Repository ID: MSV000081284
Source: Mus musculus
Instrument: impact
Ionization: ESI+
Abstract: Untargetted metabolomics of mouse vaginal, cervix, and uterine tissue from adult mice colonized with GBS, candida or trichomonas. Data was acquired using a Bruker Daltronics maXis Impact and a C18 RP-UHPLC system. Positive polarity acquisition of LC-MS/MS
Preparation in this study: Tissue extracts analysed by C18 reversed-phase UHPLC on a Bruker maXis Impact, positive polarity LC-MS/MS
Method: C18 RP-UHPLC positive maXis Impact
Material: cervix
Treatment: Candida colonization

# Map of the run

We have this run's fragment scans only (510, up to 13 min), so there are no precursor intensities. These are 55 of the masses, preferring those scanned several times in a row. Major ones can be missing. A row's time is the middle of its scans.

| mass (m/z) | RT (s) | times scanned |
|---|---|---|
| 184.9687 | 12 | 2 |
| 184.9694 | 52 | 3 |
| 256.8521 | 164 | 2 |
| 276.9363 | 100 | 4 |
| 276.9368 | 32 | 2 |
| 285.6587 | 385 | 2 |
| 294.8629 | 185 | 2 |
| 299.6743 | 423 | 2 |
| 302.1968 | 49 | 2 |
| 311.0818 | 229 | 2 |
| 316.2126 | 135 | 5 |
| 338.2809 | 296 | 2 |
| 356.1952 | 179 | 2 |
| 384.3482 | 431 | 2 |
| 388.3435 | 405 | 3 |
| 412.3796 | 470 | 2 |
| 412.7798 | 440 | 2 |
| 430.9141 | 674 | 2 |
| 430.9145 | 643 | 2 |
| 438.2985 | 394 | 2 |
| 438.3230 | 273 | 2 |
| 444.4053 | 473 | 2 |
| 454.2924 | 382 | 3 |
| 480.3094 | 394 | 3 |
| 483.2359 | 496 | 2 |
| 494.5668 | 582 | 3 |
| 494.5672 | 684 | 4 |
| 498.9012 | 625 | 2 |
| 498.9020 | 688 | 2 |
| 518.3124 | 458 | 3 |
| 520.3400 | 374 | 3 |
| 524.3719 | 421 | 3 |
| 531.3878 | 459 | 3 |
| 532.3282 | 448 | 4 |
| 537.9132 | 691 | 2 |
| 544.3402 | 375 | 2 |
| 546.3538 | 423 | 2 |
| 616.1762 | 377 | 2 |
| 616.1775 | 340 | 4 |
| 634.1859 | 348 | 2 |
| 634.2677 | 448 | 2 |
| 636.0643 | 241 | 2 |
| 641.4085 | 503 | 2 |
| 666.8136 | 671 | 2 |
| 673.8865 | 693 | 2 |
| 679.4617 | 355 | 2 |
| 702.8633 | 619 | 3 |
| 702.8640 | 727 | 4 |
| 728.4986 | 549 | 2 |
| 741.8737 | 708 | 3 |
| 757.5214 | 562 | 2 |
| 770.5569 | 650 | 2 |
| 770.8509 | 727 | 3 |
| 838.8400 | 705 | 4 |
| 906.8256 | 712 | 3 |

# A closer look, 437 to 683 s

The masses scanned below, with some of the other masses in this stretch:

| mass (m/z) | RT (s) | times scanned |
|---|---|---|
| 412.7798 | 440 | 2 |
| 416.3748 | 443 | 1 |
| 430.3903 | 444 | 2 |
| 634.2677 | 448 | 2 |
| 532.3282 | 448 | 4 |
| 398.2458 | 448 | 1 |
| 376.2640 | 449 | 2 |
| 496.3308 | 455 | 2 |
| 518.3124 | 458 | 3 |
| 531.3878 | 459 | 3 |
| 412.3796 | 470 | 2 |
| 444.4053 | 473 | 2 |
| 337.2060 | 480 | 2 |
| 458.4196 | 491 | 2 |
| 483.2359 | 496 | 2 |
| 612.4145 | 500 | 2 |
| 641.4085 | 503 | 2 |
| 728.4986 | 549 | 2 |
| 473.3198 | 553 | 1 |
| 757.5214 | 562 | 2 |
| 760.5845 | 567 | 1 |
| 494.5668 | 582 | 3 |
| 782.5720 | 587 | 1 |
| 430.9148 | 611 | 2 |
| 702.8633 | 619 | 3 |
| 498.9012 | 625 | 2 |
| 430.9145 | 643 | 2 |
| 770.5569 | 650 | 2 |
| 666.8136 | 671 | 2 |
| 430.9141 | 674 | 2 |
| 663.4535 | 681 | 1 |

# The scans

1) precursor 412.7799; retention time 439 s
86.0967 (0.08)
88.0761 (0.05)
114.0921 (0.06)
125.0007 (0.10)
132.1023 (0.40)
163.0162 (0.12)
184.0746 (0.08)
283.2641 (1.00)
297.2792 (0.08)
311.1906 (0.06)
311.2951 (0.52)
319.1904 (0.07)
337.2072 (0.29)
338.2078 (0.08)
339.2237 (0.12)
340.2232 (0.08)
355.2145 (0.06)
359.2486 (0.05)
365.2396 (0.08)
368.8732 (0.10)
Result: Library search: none. Formula: undetermined. Small ions: 132.1023 C6H14NO2+, 114.0921 C6H12NO+, 88.0761 C4H10NO+, 86.0967 C5H12N+.

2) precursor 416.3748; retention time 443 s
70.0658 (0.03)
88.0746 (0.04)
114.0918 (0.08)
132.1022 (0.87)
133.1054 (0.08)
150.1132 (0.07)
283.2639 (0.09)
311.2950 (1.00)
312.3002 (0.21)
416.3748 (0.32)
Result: [M+H]+ of C24H49NO4; a weak lead is CCCCCCCCCCCCCCCCCC(=O)OCCN(CCO)CCO or something close to it. Estimated probability 0.63. Likely class: Fatty Acyls.
Fragment ions:
- 416.3748: C24H50NO4+ (precursor)
- 311.2950: C20H39O2+
- 283.2639: C18H35O2+
- 150.1132: C6H16NO3+
- 132.1022: C6H14NO2+
- 114.0918: C6H12NO+

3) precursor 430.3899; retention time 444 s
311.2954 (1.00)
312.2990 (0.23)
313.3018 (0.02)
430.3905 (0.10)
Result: [M]+ of C25H52NO4; a weak lead is bis(2-hydroxyethyl)-methyl-(2-octadecanoyloxyethyl)azanium, CCCCCCCCCCCCCCCCCC(=O)OCC[N+](C)(CCO)CCO or something close to it. Estimated probability 0.62.
Fragment ions:
- 430.3905: C25H52NO4+ (precursor)
- 311.2954: C20H39O2+

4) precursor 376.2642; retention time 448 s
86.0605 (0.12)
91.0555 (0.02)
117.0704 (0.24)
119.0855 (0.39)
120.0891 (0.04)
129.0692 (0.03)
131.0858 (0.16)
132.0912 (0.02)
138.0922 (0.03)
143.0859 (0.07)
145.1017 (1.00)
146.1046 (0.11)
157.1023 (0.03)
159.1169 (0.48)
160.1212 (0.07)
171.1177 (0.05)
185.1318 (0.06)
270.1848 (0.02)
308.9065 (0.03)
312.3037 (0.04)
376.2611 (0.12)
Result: Likely formula C26H33NO ([M+H]+, ion C26H34NO+). Estimated probability 0.88.
Fragment ions:
- 376.2611: C26H34NO+ (precursor)
- 171.1177: C13H15+
- 159.1169: C12H15+
- 145.1017: C11H13+
- 143.0859: C11H11+
- 131.0858: C10H11+
- 119.0855: C9H11+
- 117.0704: C9H9+
- 86.0605: C4H8NO+

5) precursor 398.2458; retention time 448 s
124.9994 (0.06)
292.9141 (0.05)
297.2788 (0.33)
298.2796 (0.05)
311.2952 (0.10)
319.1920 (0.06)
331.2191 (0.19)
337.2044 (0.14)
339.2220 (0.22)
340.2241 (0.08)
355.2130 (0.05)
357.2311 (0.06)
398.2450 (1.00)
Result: Elutes with scan 4, and together they fit one molecule, C26H33NO, as [M+H]+ there and [M+Na]+ here. That would make the ion C26H33NNaO+.

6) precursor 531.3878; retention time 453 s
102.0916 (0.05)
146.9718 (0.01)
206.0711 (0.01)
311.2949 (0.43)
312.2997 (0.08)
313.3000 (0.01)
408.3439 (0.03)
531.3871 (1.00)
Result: Likely formula C27H56O8 ([M+Na]+, ion C27H56NaO8+). This ion alone may not settle the call. Estimated probability 0.70.
Fragment ions:
- 531.3871: C27H56NaO8+ (precursor)
- 311.2949: C20H39O2+

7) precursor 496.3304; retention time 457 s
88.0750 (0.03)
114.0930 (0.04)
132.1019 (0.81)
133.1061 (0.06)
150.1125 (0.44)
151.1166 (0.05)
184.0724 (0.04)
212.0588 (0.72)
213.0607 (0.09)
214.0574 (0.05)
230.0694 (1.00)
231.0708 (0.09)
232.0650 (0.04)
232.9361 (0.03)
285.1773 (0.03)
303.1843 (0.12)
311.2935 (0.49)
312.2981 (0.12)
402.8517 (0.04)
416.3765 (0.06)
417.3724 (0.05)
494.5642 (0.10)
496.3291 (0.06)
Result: Likely formula C24H49NO7S ([M+H]+, ion C24H50NO7S+). Estimated probability 0.93.
Fragment ions:
- 496.3291: C24H50NO7S+ (precursor)
- 416.3765: C24H50NO4+ (loss of SO3)
- 230.0694: C6H16NO6S+
- 212.0588: C6H14NO5S+
- 150.1125: C6H16NO3+
- 132.1019: C6H14NO2+
Candidates for C24H49NO7S [M+H]+, with the chance of each:
- CCCCCCCCCCCCCCCCCC(=O)OCCN(CCO)CCOS(=O)(=O)O (in silico) (21%)
- something else (79%)

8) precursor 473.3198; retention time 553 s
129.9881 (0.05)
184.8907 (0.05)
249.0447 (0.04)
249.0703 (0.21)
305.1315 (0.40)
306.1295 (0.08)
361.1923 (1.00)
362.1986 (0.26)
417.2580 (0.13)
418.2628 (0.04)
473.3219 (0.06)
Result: Likely formula C29H45O3P ([M+H]+, ion C29H46O3P+). Estimated probability 0.94. Likely class: Benzene and substituted derivatives.
Fragment ions:
- 473.3219: C29H46O3P+ (precursor)
- 417.2580: C25H38O3P+ (loss of C4H8)
- 361.1923: C21H30O3P+
- 305.1315: C17H22O3P+
Candidates for C29H45O3P [M+H]+, with the chance of each:
- CC(C)(C)c1ccc(OP(C)(=O)Oc2ccc(C(C)(C)C)cc2C(C)(C)C)c(C(C)(C)C)c1 (25%)
- bis(2,4-ditert-butylphenyl) methyl phosphite, COP(Oc1ccc(C(C)(C)C)cc1C(C)(C)C)Oc1ccc(C(C)(C)C)cc1C(C)(C)C (14%)
- Cc1cc(C(C)(C)C)c(OP(O)Oc2ccc(C(C)(C)C)cc2C(C)(C)C)c(C(C)(C)C)c1 (11%)
- something else (50%)

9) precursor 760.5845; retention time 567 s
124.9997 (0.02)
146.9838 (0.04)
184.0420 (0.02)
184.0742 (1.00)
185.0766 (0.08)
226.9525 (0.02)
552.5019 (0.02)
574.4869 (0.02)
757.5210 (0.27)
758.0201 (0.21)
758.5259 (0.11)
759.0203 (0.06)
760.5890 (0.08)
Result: Lipid PC 34:1 (C42H82NO8P, [M+H]+); chains and positions are not fixed. Estimated probability 0.97.
Fragment ions:
- 760.5890: C42H83NO8P+ (precursor)
- 184.0742: C5H15NO4P+

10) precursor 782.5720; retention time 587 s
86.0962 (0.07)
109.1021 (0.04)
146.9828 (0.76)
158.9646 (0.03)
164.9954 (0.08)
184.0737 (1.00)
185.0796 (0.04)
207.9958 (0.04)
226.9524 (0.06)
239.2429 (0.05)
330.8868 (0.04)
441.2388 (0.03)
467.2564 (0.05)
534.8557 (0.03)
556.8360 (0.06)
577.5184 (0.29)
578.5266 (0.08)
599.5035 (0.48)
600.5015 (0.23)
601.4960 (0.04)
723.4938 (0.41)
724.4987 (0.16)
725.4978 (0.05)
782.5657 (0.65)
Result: Composition C42H82NNaO8P+; not identified further. Estimated probability 0.97. Likely class: Glycerophospholipids.
Fragment ions:
- 782.5657: C42H82NNaO8P+ (precursor)
- 723.4938: C39H73NaO8P+ (loss of C3H9N)
- 467.2564: C23H41NaO6P+
- 146.9828: C2H5NaO4P+
- 86.0962: C5H12N+

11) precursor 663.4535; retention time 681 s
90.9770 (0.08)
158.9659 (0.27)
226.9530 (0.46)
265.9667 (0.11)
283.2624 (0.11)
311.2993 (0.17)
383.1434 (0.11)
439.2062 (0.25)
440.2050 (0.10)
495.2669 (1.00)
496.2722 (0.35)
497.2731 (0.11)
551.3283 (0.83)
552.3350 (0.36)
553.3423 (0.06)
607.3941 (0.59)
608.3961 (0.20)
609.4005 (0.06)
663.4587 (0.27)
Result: [M+H]+, C42H63O4P, CC(C)(C)c1ccc(OP(=O)(Oc2ccc(C(C)(C)C)cc2C(C)(C)C)Oc2ccc(C(C)(C)C)cc2C(C)(C)C)c(C(C)(C)C)c1, Tris(2,4-di-tert-butylphenyl)phosphate [level 2].
Fragment ions:
- 663.4587: C42H64O4P+ (precursor)
- 607.3941: C38H56O4P+ (loss of C4H8)
- 551.3283: C34H48O4P+
- 495.2669: C30H40O4P+
- 439.2062: C26H32O4P+
- 383.1434: C22H24O4P+

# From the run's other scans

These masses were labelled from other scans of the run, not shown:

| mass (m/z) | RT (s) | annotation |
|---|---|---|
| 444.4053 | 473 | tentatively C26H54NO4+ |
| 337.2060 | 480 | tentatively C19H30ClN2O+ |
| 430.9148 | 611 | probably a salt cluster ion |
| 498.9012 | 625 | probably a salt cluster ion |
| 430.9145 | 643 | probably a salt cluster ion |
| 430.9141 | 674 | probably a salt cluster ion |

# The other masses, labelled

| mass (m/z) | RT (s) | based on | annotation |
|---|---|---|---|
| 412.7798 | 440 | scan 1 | unknown |
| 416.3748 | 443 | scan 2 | tentatively CCCCCCCCCCCCCCCCCC(=O)OCCN(CCO)CCO or an isomer, C24H49NO4 [M+H]+, usually a lab contaminant |
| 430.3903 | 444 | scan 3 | tentatively bis(2-hydroxyethyl)-methyl-(2-octadecanoyloxyethyl)azanium or an isomer, C25H52NO4 [M]+, usually a lab contaminant |
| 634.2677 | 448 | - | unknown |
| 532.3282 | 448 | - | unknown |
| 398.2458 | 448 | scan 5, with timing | probably [M+Na]+ of the molecule that gives 376.2640 (C26H33NO) |
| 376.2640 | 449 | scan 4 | probably C26H33NO [M+H]+ |
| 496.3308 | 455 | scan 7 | probably C24H49NO7S [M+H]+ |
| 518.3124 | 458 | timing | probably [M+Na]+ of the molecule that gives 496.3308 (C24H49NO7S) |
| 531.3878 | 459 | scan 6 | probably C27H56O8 [M+Na]+ |
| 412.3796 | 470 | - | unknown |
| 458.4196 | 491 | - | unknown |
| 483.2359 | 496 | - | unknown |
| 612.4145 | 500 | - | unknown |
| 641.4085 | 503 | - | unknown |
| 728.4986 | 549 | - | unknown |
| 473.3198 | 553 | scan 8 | probably C29H45O3P [M+H]+ |
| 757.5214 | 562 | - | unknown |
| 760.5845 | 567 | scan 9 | PC 34:1, C42H82NO8P [M+H]+ |
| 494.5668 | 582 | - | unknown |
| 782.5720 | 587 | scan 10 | C42H82NNaO8P+ |
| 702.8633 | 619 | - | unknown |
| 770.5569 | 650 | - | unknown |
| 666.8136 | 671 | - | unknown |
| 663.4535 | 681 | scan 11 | putatively Tris(2,4-di-tert-butylphenyl)phosphate, C42H63O4P [M+H]+, usually a lab contaminant |

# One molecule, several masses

- At 449 s, 2 masses probably come from one molecule, C26H33NO: 376.2640 [M+H]+ and 398.2458 [M+Na]+.
- At 455 s, 2 masses probably come from one molecule, C24H49NO7S: 496.3308 [M+H]+ and 518.3124 [M+Na]+.